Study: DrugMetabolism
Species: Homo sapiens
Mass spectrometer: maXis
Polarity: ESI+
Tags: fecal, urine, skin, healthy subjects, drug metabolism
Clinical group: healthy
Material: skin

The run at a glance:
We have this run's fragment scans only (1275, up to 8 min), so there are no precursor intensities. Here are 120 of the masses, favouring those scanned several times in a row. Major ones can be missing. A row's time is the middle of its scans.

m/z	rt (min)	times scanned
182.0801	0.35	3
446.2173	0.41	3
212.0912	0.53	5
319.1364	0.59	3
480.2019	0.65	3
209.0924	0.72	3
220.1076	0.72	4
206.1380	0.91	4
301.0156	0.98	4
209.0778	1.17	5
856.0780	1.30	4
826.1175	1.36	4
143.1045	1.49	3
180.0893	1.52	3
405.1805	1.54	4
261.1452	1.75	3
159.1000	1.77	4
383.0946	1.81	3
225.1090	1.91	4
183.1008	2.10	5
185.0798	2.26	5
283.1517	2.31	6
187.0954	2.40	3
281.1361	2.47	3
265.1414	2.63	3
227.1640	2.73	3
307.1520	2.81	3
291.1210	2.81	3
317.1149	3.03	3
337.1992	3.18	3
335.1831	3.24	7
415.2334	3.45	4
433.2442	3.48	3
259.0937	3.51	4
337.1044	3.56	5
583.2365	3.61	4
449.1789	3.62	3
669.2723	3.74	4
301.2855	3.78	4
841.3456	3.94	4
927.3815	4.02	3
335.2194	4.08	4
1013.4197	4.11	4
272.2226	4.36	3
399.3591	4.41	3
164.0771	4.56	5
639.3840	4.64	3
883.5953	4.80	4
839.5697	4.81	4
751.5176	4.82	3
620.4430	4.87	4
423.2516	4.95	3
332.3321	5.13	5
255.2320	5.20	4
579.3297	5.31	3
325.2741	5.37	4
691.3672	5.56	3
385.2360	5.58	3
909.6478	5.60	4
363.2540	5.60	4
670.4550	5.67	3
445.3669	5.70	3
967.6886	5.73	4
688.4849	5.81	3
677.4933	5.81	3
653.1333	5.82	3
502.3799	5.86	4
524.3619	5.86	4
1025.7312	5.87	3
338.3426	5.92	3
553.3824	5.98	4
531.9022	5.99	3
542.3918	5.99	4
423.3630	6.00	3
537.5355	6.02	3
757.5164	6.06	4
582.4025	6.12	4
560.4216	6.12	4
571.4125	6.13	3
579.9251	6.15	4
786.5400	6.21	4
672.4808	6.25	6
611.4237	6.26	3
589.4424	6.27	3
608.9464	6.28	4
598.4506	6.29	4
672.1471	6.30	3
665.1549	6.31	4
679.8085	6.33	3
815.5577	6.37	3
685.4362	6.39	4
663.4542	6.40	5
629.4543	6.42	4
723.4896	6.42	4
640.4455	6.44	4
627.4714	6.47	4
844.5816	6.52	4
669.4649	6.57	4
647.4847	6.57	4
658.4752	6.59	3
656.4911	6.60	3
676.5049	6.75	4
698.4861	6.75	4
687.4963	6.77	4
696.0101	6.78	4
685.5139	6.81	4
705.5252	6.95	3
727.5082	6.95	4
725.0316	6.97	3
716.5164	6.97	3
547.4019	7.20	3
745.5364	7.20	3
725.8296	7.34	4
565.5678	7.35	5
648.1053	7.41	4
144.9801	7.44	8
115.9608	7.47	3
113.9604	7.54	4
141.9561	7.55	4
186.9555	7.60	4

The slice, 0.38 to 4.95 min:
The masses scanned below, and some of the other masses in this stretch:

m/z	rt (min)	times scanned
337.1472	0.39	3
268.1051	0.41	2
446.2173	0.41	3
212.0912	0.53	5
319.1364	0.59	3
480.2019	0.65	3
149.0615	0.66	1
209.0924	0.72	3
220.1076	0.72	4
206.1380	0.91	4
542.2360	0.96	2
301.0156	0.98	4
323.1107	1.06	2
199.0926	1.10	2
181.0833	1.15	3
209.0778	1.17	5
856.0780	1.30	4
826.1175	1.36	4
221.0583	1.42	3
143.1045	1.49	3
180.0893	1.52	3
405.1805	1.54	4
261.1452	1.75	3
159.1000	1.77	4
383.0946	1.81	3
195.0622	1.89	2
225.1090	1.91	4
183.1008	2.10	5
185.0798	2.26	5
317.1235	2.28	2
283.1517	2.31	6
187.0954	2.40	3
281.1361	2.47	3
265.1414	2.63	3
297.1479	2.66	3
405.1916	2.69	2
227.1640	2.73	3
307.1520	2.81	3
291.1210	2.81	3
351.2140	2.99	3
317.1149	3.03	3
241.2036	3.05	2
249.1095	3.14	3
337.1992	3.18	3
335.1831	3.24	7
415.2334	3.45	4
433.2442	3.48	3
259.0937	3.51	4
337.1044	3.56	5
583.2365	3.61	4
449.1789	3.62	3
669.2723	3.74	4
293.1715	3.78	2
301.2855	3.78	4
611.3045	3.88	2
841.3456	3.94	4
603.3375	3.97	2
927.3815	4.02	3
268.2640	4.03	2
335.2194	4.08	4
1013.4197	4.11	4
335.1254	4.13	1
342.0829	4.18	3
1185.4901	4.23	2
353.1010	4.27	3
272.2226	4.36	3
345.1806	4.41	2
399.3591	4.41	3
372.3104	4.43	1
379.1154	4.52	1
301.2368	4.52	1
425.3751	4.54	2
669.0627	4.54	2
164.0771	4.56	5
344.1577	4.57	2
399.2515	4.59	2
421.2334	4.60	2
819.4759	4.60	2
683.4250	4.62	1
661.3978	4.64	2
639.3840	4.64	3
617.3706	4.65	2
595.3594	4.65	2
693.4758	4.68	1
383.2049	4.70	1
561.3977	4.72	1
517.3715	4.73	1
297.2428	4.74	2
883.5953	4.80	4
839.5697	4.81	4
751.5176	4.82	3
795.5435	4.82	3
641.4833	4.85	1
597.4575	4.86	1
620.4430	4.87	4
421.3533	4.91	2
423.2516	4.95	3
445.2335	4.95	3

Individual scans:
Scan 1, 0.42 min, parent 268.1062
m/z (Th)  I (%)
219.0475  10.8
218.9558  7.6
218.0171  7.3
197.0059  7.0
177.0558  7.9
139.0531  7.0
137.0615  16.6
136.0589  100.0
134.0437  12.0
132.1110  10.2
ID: [M+H]+ of C10H13N5O4; a weak lead is Adenosine, Nc1ncnc2c1ncn2C1OC(CO)C(O)C1O or something close to it. This scan alone may not settle the call.
Ranked candidates for C10H13N5O4 [M+H]+:
- Adenosine, Nc1ncnc2c1ncn2C1OC(CO)C(O)C1O: 0.21
- 2-(6-aminopurin-9-yl)-5-methoxyoxolane-3,4-diol, COC1OC(n2cnc3c(N)ncnc32)C(O)C1O: 0.05
- other: 0.74

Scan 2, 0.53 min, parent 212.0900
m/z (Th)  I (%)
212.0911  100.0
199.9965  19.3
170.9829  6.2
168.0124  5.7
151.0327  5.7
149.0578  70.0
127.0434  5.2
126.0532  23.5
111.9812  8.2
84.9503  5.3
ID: Best ion formula, uncertain: C10H14NO4+. This scan alone may not settle the call.

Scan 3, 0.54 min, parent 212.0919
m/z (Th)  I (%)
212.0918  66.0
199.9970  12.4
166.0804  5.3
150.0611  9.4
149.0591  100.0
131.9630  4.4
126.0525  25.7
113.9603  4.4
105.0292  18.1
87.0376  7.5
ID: Likely formula C10H10O4 ([M+NH4]+, ion C10H14NO4+).
Ranked candidates for C10H10O4 [M+NH4]+:
- 2-formyloxyethyl benzoate, O=COCCOC(=O)c1ccccc1 (in silico): 0.19
- other: 0.81

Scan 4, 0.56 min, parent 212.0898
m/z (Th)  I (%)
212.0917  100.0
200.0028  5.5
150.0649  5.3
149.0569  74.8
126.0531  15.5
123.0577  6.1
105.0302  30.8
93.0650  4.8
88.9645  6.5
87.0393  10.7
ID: Best ion formula, uncertain: C10H14NO4+. Some main peaks are unassigned, so the spectrum may be mixed.

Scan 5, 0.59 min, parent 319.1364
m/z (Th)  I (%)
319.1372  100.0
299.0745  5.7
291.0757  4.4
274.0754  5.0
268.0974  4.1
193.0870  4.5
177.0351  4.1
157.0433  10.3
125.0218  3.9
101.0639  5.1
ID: Mass differences fit C2H7N to 274.0754.

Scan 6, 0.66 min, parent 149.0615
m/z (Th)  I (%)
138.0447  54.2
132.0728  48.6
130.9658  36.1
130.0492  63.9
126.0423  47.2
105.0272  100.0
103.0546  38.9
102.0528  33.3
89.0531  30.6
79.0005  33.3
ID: Mass differences fit CH2O2 to 103.0546.

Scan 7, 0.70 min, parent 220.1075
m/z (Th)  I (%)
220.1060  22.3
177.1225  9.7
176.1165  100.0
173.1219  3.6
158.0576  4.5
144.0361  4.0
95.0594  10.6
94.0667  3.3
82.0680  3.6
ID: Mass differences fit CO2 to 176.1165. Best ion formula, uncertain: C11H14N3O2+. This spectrum alone may not be enough to confirm it.

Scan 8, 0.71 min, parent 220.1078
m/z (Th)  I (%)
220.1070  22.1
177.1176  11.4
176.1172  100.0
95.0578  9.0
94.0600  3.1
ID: Mass differences fit CO2 to 176.1172. Best ion formula, uncertain: C11H14N3O2+. This spectrum alone may not be enough to confirm it.

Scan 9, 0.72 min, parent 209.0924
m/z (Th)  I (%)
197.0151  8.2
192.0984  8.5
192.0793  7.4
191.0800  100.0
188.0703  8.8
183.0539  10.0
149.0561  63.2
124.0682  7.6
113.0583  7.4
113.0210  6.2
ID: Mass differences fit H2O to 191.0800. Likely formula C10H12N2O3 ([M+H]+, ion C10H13N2O3+). This scan alone may not settle the call.
Ranked candidates for C10H12N2O3 [M+H]+:
- 2,3-dihydro-1,4-benzodioxin-6-ylmethylurea, NC(=O)NCc1ccc2c(c1)OCCO2: 0.12
- other: 0.88

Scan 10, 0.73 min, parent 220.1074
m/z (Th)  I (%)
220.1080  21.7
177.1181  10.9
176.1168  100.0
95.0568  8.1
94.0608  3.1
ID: Mass differences fit CO2 to 176.1168. Best ion formula, uncertain: C11H14N3O2+. This spectrum alone may not be enough to confirm it.

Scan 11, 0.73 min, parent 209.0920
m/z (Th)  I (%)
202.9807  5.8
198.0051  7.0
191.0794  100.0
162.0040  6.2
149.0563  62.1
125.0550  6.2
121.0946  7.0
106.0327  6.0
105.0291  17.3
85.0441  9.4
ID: Mass differences fit H2O to 191.0794. Assigned ions: 191.0794 C10H11N2O2+, 105.0291 C2H5N2O3+. Best ion formula, uncertain: C10H13N2O3+.

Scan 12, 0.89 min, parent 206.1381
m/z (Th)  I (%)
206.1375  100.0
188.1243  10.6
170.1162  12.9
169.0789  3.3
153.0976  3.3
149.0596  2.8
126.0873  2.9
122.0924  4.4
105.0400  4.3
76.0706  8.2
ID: Mass differences fit 2 H2O to 170.1162. Ion formula C9H20NO4+; adduct and structure open. This scan alone may not settle the call.

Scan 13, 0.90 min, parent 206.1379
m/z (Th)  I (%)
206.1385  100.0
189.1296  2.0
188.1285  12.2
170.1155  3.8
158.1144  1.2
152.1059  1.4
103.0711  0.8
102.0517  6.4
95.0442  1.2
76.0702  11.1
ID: Mass differences fit 2 H2O to 170.1155, 3 H2O to 152.1059. Fragment formulas: 188.1285 C9H18NO3+, 170.1155 C9H16NO2+. Dexpanthenol, CC(C)(CO)C(O)C(=O)NCCCO; C9H19NO4, [M+H]+. No standard was run.

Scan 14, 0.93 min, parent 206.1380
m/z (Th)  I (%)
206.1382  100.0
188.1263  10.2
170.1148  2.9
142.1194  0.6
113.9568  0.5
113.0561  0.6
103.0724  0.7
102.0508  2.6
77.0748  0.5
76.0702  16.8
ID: Mass differences fit H2O to 188.1263. Best ion formula, uncertain: C9H20NO4+. This scan alone may not settle the call.

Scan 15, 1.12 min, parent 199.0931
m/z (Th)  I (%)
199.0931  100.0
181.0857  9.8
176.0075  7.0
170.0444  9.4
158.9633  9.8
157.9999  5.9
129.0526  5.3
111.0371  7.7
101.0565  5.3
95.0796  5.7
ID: Best ion formula, uncertain: C8H16NaO4+. Another ion of the same compound would help confirm this.

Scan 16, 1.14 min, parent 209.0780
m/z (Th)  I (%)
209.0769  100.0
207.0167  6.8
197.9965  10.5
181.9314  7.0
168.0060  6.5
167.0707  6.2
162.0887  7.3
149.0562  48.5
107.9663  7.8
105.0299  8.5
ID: Mass differences fit C2H4O2 to 149.0562. Best ion formula, uncertain: C9H14NaO4+. This scan alone may not settle the call.

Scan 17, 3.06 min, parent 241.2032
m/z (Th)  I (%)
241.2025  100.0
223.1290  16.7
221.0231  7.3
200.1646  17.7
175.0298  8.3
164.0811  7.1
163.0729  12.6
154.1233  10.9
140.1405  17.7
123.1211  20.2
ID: Low-mass fragments fit 154.1233 C9H16NO+.

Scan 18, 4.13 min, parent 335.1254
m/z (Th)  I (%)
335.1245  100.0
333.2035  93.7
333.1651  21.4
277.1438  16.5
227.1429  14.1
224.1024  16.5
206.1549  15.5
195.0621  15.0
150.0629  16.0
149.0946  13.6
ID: Best ion formula, uncertain: C19H20NaO4+. Another ion of the same compound would help confirm this.

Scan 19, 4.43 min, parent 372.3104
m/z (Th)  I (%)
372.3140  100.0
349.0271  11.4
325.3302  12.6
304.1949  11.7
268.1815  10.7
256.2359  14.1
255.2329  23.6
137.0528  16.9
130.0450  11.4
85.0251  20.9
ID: Unassigned.

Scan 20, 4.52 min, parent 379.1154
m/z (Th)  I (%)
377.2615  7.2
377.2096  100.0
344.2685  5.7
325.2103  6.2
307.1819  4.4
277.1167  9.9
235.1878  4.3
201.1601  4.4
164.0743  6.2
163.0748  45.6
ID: Best ion formula, uncertain: C20H20NaO6+. This scan alone may not settle the call.

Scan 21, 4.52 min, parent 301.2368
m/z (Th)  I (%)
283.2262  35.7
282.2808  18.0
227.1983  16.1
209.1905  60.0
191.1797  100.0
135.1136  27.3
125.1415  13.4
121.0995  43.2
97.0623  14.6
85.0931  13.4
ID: Mass differences fit H2O to 283.2262. Assigned ions: 209.1905 C14H25O+, 191.1797 C14H23+. A weak lead: MG 14:1, C17H32O4, [M+H]+.

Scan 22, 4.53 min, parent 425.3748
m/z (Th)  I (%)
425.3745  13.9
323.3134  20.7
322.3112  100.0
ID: [M+H]+ of C25H48N2O3; a weak lead is CCCCCCCCC=CCCCCCCCC(=O)NCCC[N+](C)(C)CC(=O)[O-] or something close to it.

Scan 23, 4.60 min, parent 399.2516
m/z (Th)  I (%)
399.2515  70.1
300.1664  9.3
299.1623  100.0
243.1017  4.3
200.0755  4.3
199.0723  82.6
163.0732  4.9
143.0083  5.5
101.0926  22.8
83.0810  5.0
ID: Assigned ions: 299.1623 C12H28O6P+, 199.0723 C6H16O5P+, 143.0083 C2H8O5P+. Level 2: Tri(butoxyethyl)phosphate | C18H39O7P | [M+H]+ | CCCCOCCOP(=O)(OCCOCCCC)OCCOCCCC

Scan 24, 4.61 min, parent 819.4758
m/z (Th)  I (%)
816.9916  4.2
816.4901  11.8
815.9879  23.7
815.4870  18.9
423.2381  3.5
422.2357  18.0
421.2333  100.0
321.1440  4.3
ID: Comes out with scan 23, and together they fit one molecule, C18H39O7P, as [M+H]+ there and [2M+Na]+ here. That would make the ion C36H78NaO14P2+.

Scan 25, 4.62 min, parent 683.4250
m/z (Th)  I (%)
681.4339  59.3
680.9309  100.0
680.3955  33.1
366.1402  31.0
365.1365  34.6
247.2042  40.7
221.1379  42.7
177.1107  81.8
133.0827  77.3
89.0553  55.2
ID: No confident match or formula.

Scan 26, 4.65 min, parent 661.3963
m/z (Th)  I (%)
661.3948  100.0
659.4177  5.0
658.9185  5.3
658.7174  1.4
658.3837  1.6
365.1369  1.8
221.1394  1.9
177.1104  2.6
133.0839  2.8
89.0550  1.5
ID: Best ion formula, uncertain: C30H61O15+.

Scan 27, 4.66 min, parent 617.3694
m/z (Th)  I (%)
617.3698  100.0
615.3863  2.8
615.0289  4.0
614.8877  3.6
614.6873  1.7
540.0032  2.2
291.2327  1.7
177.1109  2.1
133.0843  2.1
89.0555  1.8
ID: Best ion formula, uncertain: C28H57O14+. This scan alone may not settle the call.

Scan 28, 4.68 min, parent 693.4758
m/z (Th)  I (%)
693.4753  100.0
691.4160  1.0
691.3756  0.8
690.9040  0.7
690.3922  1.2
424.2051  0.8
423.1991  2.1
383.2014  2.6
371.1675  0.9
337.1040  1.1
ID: Best ion formula, uncertain: C34H70NaO12+. This scan alone may not settle the call.

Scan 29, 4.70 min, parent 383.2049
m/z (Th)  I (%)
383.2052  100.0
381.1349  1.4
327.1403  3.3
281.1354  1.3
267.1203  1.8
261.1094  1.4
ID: Mass differences fit C4H8 to 327.1403. Likely Tributyl citrate, CCCCOC(=O)CC(O)(CC(=O)OCCCC)C(=O)OCCCC (C18H32O7, [M+Na]+).
Ranked candidates for C18H32O7 [M+Na]+:
- Tributyl citrate, CCCCOC(=O)CC(O)(CC(=O)OCCCC)C(=O)OCCCC: 0.71
- tris(2-methylpropyl) 2-hydroxypropane-1,2,3-tricarboxylate, CC(C)COC(=O)CC(O)(CC(=O)OCC(C)C)C(=O)OCC(C)C: 0.07
- other: 0.22

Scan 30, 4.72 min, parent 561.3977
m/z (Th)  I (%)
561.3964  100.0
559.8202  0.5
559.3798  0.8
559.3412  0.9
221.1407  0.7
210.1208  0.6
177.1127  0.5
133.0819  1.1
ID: Best ion formula, uncertain: C28H58NaO9+.

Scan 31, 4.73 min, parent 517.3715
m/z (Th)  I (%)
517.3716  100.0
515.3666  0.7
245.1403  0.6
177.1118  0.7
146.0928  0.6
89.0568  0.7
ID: Best ion formula, uncertain: C26H54NaO8+. This scan alone may not settle the call.

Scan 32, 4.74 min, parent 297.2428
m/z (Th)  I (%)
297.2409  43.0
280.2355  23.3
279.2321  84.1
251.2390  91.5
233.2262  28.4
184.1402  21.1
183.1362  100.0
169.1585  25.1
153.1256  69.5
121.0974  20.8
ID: Mass differences fit H2O to 279.2321, CH2O2 + H2O to 233.2262. Fragments: 279.2321 C18H31O2+, 233.2262 C17H29+, 183.1362 C11H19O2+, 169.1585 C11H21O+, 153.1256 C10H17O+. Likely formula C18H32O3 ([M+H]+, ion C18H33O3+).

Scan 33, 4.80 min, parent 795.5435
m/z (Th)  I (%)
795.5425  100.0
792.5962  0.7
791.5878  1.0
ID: Best ion formula, uncertain: C39H80NaO14+. Another ion of the same compound would help confirm this.

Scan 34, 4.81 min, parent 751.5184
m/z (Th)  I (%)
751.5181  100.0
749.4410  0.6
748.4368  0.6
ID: Ion formula C37H76NaO13+; adduct and structure open. Another ion of the same compound would help confirm this.

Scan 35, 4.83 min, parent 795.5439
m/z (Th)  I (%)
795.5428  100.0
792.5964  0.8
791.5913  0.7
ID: Best ion formula, uncertain: C39H80NaO14+. Another ion of the same compound would help confirm this.

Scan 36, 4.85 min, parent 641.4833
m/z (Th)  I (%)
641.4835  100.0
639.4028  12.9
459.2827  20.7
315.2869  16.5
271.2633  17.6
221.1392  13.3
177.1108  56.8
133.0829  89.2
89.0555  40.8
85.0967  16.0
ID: Assigned product ions: 459.2827 C20H43O11+, 315.2869 C19H39O3+, 271.2633 C17H35O2+, 177.1108 C8H17O4+. Ion formula C33H69O11+; adduct and structure open.

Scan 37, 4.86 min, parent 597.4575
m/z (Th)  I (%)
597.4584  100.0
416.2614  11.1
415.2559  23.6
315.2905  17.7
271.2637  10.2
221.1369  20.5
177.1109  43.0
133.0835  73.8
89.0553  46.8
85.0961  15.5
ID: Assigned ions: 415.2559 C18H39O10+, 315.2905 C19H39O3+, 221.1369 C10H21O5+, 177.1109 C8H17O4+. Likely formula C31H64O10 ([M+H]+, ion C31H65O10+).

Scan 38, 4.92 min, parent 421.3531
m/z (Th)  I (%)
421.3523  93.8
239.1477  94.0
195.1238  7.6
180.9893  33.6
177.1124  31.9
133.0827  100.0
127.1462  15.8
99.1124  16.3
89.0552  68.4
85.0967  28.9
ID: Ion formula C23H49O6+; adduct and structure open. This scan alone may not settle the call. Some main peaks are unassigned, so the spectrum may be mixed.

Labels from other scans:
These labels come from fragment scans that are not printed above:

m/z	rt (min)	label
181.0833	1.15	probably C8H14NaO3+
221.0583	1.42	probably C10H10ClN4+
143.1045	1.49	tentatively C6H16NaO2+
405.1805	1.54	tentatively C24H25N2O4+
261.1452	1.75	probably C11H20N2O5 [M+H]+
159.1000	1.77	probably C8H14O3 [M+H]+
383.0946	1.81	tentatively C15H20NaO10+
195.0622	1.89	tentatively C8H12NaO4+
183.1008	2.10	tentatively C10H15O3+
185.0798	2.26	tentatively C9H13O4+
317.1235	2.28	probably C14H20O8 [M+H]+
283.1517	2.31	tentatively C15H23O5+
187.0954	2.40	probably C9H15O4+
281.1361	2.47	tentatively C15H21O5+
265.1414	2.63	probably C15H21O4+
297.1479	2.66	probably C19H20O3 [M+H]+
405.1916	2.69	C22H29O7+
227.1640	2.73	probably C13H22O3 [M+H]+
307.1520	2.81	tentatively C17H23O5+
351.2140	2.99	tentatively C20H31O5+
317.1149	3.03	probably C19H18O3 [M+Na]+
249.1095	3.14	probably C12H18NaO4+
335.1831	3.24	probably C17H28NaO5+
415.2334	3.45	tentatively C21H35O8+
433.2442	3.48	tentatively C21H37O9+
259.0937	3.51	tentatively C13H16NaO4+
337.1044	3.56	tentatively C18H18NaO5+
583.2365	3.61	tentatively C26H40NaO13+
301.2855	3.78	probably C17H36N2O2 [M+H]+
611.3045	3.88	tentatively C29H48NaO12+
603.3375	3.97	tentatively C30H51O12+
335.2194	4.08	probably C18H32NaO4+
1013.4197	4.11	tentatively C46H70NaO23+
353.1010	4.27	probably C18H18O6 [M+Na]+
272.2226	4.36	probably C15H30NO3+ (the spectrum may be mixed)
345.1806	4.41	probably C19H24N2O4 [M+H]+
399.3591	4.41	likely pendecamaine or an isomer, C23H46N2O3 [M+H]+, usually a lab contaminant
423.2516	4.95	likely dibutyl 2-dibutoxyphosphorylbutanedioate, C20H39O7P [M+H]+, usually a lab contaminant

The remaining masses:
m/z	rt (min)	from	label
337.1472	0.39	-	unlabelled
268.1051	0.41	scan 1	tentatively Adenosine or an isomer, C10H13N5O4 [M+H]+
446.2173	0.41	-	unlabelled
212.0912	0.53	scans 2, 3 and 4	probably C10H10O4 [M+NH4]+
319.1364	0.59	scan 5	unlabelled
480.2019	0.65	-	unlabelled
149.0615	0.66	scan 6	unlabelled
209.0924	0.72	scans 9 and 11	probably C10H12N2O3 [M+H]+
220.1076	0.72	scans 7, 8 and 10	tentatively C11H14N3O2+
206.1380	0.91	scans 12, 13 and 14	likely Dexpanthenol, C9H19NO4 [M+H]+
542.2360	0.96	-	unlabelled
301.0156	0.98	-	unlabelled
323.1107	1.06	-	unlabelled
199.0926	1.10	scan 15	tentatively C8H16NaO4+
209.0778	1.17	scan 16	tentatively C9H14NaO4+
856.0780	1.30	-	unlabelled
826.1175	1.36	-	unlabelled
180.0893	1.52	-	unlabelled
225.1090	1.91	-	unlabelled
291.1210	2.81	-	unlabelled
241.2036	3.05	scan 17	unlabelled
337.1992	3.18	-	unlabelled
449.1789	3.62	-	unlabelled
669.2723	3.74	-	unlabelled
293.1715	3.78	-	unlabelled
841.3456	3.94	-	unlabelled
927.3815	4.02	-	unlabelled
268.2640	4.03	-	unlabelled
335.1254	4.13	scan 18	tentatively C19H20NaO4+
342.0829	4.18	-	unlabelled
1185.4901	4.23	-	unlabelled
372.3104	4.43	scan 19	unlabelled
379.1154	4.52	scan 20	tentatively C20H20NaO6+
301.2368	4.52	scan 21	tentatively MG 14:1, C17H32O4 [M+H]+
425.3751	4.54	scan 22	tentatively CCCCCCCCC=CCCCCCCCC(=O)NCCC[N+](C)(C)CC(=O)[O-] or an isomer, C25H48N2O3 [M+H]+, usually a lab contaminant
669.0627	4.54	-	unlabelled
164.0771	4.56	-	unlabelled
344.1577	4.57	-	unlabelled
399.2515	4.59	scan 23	putatively Tri(butoxyethyl)phosphate, C18H39O7P [M+H]+, usually a lab contaminant
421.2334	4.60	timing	probably [M+Na]+ of the molecule that gives 399.2515 (putatively Tri(butoxyethyl)phosphate), usually a lab contaminant
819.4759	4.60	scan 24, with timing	probably [2M+Na]+ of the molecule that gives 399.2515 (putatively Tri(butoxyethyl)phosphate), usually a lab contaminant
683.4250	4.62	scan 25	unlabelled
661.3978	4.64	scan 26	tentatively C30H61O15+, in a PEG-type series, so probably a contaminant
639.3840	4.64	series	likely a PEG-type polymer or detergent, in a series with steps of C2H4O
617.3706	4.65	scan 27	tentatively C28H57O14+, in a PEG-type series, so probably a contaminant
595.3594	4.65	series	likely a PEG-type polymer or detergent, in a series with steps of C2H4O
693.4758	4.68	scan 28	tentatively C34H70NaO12+
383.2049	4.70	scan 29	likely Tributyl citrate, C18H32O7 [M+Na]+, usually a lab contaminant
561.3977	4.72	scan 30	tentatively C28H58NaO9+
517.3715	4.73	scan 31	tentatively C26H54NaO8+
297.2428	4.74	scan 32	probably C18H32O3 [M+H]+
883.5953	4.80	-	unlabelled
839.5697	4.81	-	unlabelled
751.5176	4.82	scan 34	probably C37H76NaO13+
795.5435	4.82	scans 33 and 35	tentatively C39H80NaO14+
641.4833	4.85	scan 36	probably C33H69O11+
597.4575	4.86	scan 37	probably C31H64O10 [M+H]+
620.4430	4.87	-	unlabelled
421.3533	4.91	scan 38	probably C23H49O6+ (the spectrum may be mixed)
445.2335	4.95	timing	probably [M+Na]+ of the molecule that gives 423.2516 (likely dibutyl 2-dibutoxyphosphorylbutanedioate), usually a lab contaminant

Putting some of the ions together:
- At 4.59 min, 3 masses probably come from one molecule, putatively Tri(butoxyethyl)phosphate (C18H39O7P), usually a lab contaminant: 399.2515 [M+H]+, 421.2334 [M+Na]+ and 819.4759 [2M+Na]+.
- At 4.95 min, 2 masses probably come from one molecule, likely dibutyl 2-dibutoxyphosphorylbutanedioate (C20H39O7P), usually a lab contaminant: 423.2516 [M+H]+ and 445.2335 [M+Na]+.